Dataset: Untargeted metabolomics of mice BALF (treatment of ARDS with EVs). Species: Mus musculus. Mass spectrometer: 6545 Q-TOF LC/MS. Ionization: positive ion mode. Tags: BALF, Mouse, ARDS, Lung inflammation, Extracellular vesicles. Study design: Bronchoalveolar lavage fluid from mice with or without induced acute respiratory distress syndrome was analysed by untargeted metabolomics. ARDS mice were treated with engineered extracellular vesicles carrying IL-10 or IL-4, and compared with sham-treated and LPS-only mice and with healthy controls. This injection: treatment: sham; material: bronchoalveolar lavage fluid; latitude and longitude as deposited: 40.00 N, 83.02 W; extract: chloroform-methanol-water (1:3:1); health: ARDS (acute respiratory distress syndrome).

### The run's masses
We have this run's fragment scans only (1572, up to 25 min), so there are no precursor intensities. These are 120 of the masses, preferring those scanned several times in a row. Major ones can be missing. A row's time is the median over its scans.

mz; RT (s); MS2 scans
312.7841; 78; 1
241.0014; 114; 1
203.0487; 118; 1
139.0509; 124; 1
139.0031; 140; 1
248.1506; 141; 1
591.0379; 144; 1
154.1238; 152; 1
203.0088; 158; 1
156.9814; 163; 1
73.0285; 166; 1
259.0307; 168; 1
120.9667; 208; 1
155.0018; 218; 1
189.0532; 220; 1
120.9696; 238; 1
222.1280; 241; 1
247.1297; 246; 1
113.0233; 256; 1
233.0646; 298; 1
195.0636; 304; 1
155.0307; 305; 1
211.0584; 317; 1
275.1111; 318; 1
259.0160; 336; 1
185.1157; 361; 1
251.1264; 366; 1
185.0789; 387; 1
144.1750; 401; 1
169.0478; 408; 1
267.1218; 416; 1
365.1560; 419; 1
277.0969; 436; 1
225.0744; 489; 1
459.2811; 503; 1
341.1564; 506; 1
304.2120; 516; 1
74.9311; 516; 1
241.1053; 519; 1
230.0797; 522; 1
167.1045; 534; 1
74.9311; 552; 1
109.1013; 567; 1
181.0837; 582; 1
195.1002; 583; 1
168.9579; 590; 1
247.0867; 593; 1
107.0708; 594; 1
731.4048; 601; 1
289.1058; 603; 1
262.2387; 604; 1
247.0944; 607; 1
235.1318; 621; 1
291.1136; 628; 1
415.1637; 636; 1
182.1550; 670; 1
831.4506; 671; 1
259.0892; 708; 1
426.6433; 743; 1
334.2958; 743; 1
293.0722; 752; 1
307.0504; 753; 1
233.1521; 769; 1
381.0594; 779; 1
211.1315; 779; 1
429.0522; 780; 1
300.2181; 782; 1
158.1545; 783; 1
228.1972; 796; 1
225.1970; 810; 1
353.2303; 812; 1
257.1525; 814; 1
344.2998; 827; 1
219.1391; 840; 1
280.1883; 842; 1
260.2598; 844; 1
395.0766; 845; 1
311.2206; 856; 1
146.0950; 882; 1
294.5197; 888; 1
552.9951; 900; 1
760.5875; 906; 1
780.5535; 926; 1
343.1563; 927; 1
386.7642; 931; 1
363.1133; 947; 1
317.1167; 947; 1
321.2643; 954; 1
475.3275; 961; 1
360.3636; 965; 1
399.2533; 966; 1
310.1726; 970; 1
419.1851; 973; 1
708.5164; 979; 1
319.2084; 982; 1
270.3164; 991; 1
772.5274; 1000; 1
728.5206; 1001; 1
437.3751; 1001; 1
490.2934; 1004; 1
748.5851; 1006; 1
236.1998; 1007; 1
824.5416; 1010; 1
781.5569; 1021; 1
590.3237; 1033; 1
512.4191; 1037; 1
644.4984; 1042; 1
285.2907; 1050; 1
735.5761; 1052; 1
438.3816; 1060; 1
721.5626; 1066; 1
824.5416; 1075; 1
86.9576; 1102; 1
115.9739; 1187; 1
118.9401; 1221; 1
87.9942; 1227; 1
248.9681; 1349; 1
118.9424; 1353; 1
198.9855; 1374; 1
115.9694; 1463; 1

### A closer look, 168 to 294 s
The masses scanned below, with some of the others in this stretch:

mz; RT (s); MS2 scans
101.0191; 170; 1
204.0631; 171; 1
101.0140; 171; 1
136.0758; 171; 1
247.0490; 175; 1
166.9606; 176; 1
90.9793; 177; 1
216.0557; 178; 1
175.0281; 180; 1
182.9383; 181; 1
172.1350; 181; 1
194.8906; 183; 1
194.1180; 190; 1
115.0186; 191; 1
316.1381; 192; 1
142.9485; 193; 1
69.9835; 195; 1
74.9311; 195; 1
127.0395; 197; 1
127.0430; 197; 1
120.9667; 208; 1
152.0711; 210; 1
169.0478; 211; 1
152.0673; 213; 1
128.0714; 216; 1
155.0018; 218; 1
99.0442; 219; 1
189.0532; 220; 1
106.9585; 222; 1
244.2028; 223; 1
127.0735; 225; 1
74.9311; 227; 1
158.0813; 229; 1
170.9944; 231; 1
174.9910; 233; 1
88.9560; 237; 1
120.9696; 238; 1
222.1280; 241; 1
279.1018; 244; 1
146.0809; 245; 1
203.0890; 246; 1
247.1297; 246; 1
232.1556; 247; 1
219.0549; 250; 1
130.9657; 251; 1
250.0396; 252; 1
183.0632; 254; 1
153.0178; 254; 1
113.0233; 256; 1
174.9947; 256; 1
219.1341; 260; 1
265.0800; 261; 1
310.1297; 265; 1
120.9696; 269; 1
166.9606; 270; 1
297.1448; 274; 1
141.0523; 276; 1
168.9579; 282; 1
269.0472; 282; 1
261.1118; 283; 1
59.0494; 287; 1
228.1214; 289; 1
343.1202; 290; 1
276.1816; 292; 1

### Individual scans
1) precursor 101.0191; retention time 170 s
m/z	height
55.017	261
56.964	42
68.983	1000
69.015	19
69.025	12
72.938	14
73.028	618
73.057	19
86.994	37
Formula: undetermined. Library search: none.

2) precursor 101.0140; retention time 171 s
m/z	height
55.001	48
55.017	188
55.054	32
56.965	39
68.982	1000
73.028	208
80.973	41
Formula: undetermined. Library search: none.

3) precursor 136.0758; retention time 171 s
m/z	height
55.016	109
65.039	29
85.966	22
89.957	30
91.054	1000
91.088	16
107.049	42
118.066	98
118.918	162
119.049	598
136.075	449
Composition C8H10NO+; not identified further. Confidence 1.00.
Peaks: m/z 91.054 C7H7+ (loss of CH3NO) | m/z 107.049 C7H7O+ (loss of CH3N) | m/z 118.066 C8H8N+ (loss of H2O) | m/z 119.049 C8H7O+ (loss of NH3) | m/z 136.075 precursor

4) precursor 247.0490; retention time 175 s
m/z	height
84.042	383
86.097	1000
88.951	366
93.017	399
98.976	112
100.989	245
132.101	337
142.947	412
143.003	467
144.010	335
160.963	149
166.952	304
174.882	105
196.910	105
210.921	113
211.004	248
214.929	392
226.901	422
Neutral losses: C6H10O4 to 100.989. Formula: undetermined. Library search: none.

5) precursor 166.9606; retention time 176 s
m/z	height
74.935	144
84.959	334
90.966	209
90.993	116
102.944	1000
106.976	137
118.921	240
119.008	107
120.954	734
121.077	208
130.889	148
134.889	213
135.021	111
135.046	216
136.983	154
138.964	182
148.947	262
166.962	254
Neutral losses: CH2O2 to 120.954, CH2O2 + H2O to 102.944. Formula: undetermined. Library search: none.

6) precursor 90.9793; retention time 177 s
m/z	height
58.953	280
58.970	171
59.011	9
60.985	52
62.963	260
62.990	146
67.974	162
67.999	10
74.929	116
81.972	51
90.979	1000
Likely inorganic or metal-containing ion. Confidence 0.80.

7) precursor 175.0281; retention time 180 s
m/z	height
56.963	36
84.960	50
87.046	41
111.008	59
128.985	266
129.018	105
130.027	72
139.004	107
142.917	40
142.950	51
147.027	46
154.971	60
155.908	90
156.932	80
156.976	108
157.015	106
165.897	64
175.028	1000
Likely inorganic or metal-containing ion. A better scan would help confirm this. Confidence 0.77.

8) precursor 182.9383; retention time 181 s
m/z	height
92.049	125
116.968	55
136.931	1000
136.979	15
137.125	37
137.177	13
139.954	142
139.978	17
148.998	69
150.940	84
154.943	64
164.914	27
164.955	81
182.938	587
Likely inorganic or metal-containing ion. A better scan would help confirm this. Confidence 0.70.

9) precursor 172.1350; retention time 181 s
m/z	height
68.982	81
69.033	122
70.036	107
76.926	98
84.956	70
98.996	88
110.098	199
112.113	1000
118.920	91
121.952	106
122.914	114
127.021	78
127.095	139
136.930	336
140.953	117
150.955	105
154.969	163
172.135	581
Neutral losses: C2H4O2 to 112.113. Formula: undetermined. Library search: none.

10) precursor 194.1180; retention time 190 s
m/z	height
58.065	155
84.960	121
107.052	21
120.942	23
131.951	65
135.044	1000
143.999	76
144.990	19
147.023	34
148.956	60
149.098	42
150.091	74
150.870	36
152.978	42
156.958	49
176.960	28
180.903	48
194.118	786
Composition C11H16NO2+; not identified further. Confidence 1.00.
Peaks: m/z 58.065 C3H8N+ | m/z 135.044 C8H7O2+ (loss of C3H9N) | m/z 149.098 C10H13O+ (loss of CH3NO) | m/z 150.091 C9H12NO+ (loss of C2H4O) | m/z 194.118 precursor
Chance of each structure for C11H16NO2 [M]+: (4-carboxyphenyl)methyl-trimethylazanium, C[N+](C)(C)Cc1ccc(C(=O)O)cc1: 0.52 | (3-carboxyphenyl)methyl-trimethylazanium, C[N+](C)(C)Cc1cccc(C(=O)O)c1: 0.05 | not listed: 0.43

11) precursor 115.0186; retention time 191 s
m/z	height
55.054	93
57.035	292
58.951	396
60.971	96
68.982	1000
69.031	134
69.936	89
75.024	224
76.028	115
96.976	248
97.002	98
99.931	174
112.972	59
Likely inorganic or metal-containing ion. A better scan would help confirm this. Confidence 0.72.

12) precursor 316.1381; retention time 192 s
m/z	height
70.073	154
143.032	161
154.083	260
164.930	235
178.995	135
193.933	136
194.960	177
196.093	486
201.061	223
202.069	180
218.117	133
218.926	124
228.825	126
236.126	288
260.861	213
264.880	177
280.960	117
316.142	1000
Neutral losses: C6H10O5 to 154.083. Formula: undetermined. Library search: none.

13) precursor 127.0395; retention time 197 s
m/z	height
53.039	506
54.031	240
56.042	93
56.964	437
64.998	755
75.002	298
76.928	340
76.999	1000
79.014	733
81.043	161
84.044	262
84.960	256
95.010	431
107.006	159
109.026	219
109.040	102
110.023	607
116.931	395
Best ion formula, uncertain: C6H7O3+. Much of the strong signal is not assigned to this ion.

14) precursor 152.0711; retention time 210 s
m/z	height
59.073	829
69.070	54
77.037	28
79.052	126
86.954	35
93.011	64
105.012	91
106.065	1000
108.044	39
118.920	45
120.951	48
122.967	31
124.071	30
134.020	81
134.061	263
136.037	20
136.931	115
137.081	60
Likely formula C8H9NO2 ([M+H]+, ion C8H10NO2+). Confidence 0.96.
Peaks: m/z 69.070 C5H9+ (loss of C3HNO2) | m/z 106.065 C7H8N+ (loss of CH2O2) | m/z 134.061 C8H8NO+ (loss of H2O)
Chance of each structure for C8H9NO2 [M+H]+: N-Phenylglycine, O=C(O)CNc1ccccc1: 0.14 | 2-Amino-3-methylbenzoic acid, Cc1cccc(C(=O)O)c1N: 0.08 | Mandelamide, NC(=O)C(O)c1ccccc1: 0.04 | Indoline-5,6-diol, Oc1cc2c(cc1O)NCC2: 0.04 | not listed: 0.70

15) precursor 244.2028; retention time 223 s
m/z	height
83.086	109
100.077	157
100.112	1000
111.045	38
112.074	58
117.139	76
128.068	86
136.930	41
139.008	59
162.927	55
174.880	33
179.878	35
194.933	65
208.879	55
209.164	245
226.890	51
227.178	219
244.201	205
Likely formula C12H25N3O2 ([M+H]+, ion C12H26N3O2+). Confidence 0.94.
Peaks: m/z 83.086 C6H11+ | m/z 100.077 C5H10NO+ | m/z 100.112 C6H14N+ | m/z 117.139 C6H17N2+ | m/z 209.164 C12H21N2O+ (loss of H2O + NH3) | m/z 227.178 C12H23N2O2+ (loss of NH3) | m/z 244.201 precursor
Chance of each structure for C12H25N3O2 [M+H]+: N'-(6-aminohexyl)hexanediamide, NCCCCCCNC(=O)CCCCC(N)=O: 0.52 | not listed: 0.48

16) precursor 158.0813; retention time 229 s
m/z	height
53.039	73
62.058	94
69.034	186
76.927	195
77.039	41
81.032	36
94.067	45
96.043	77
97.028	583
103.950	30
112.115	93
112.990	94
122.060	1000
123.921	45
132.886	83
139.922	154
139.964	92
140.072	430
Best ion formula, uncertain: C7H12NO3+. Another ion of the same compound would help confirm this. Confidence 0.86.
Peaks: m/z 53.039 C4H5+ | m/z 69.034 C4H5O+ (loss of C3H7NO2) | m/z 77.039 C6H5+ | m/z 97.028 C5H5O2+ (loss of C2H7NO) | m/z 122.060 C7H8NO+ (loss of 2 H2O) | m/z 140.072 C7H10NO2+ (loss of H2O)

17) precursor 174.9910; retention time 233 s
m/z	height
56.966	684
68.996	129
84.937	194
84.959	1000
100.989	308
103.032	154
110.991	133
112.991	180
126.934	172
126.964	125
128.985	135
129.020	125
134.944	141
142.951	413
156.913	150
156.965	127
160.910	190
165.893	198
Neutral losses: CH2O2 to 128.985, C2H2O3 to 100.989. Formula: undetermined. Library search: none.

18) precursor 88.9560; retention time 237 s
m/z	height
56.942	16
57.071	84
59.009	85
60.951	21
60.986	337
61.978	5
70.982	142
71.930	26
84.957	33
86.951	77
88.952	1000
Likely inorganic or metal-containing ion. Confidence 0.80.

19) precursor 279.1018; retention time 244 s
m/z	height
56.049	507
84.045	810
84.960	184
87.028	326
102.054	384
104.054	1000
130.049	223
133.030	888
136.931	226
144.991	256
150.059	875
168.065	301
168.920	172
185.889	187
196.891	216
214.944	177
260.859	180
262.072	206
Likely gamma-Glutamylmethionine, CSCCC(NC(=O)CCC(N)C(=O)O)C(=O)O (C10H18N2O5S, [M+H]+). Confidence 0.79. Class: Carboxylic acids and derivatives.
Peaks: m/z 56.049 C3H6N+ | m/z 84.045 C4H6NO+ | m/z 87.028 C4H7S+ | m/z 102.054 C4H8NO2+ | m/z 104.054 C4H10NS+ | m/z 150.059 C5H12NO2S+ | m/z 168.065 C8H10NO3+
Chance of each structure for C10H18N2O5S [M+H]+: gamma-Glutamylmethionine, CSCCC(NC(=O)CCC(N)C(=O)O)C(=O)O: 0.79 | not listed: 0.21

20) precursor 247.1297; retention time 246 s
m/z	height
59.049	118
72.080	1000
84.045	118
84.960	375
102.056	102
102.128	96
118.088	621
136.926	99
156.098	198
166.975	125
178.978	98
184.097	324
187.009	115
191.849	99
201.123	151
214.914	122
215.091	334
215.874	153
Likely formula C10H18N2O5 ([M+H]+, ion C10H19N2O5+). Confidence 0.93. Class: Carboxylic acids and derivatives.
Peaks: m/z 59.049 C3H7O+ | m/z 72.080 C4H10N+ | m/z 84.045 C4H6NO+ | m/z 102.056 C4H8NO2+ | m/z 102.128 C6H16N+ | m/z 118.088 C5H12NO2+ | m/z 184.097 C9H14NO3+ (loss of CH5NO2) | m/z 201.123 C9H17N2O3+ (loss of CH2O2)
Chance of each structure for C10H18N2O5 [M+H]+: gamma-glutamylvaline, CC(C)C(NC(=O)CCC(N)C(=O)O)C(=O)O: 0.31 | 2-amino-5-[[(1S)-1-carboxybutyl]amino]-5-oxopentanoic acid, CCCC(NC(=O)CCC(N)C(=O)O)C(=O)O: 0.26 | not listed: 0.43

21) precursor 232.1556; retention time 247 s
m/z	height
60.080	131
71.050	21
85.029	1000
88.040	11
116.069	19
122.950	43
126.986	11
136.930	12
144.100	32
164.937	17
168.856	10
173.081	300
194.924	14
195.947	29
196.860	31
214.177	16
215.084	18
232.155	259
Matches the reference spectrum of CAR 4:0: C11H22NO4, ion [M]+. The spectrum gives chain length, not branching or attachment site. Compound class: acylcarnitine.
Peaks: m/z 60.080 C3H10N+ | m/z 71.050 C4H7O+ | m/z 85.029 C4H5O2+ | m/z 173.081 C8H13O4+ (loss of C3H9N) | m/z 232.155 precursor

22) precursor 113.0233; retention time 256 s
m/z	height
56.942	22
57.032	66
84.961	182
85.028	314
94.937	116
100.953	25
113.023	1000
Likely formula C5H4O3 ([M+H]+, ion C5H5O3+).

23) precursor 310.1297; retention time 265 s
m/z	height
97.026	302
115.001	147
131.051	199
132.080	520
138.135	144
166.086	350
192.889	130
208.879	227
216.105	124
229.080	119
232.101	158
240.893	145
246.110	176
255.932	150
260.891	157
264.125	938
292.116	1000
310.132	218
Composition C15H20NO6+; not identified further.

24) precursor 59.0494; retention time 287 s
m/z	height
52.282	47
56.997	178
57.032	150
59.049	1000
Best ion formula, uncertain: C3H7O+. May be an in-source fragment.

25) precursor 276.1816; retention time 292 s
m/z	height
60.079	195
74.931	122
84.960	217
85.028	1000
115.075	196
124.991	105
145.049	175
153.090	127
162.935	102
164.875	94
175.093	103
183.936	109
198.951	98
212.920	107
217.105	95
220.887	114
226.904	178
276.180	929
Composition C13H26NO5+; not identified further.

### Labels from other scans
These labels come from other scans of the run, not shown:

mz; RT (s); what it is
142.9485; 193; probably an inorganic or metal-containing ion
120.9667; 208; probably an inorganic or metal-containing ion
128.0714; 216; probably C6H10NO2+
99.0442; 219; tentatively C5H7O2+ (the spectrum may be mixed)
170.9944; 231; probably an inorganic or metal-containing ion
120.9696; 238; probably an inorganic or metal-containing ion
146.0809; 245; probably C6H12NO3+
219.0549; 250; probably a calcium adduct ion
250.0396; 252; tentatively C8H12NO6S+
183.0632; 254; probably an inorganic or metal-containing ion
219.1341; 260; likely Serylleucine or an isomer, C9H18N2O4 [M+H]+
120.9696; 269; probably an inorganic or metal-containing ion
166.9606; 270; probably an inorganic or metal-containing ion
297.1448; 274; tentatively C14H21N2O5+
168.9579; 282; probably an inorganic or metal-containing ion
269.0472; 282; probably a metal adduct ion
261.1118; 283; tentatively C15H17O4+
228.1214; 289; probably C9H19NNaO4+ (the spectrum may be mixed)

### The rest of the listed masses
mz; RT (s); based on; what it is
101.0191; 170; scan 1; not assigned
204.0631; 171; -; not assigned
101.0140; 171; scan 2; not assigned
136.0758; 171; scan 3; C8H10NO+
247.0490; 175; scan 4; not assigned
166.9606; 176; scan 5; not assigned
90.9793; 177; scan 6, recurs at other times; probably an inorganic or metal-containing ion (perhaps background, or a peak's tail)
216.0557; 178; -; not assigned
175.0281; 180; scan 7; probably an inorganic or metal-containing ion
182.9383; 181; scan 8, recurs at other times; probably an inorganic or metal-containing ion (perhaps background, or a peak's tail)
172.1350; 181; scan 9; not assigned
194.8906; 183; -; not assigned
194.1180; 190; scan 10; C11H16NO2+
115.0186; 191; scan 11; probably an inorganic or metal-containing ion
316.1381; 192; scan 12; not assigned
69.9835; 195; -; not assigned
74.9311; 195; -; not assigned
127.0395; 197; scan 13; tentatively C6H7O3+ (the spectrum may be mixed)
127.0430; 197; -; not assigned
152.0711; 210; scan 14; probably C8H9NO2 [M+H]+
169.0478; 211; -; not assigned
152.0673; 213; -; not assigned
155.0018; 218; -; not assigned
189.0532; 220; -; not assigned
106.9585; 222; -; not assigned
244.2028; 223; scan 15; probably C12H25N3O2 [M+H]+
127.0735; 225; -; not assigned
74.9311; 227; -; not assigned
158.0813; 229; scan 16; tentatively C7H12NO3+
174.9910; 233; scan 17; not assigned
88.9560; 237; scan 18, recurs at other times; probably an inorganic or metal-containing ion (perhaps background, or a peak's tail)
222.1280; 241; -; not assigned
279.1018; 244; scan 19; likely gamma-Glutamylmethionine, C10H18N2O5S [M+H]+
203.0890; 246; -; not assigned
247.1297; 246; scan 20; probably C10H18N2O5 [M+H]+
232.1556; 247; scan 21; putatively CAR 4:0, C11H22NO4 [M]+
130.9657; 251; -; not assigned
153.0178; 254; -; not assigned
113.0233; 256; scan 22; probably C5H4O3 [M+H]+
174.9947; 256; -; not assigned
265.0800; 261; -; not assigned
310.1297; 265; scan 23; probably C15H20NO6+
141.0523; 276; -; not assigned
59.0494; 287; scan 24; tentatively C3H7O+
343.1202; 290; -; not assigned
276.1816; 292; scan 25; probably C13H26NO5+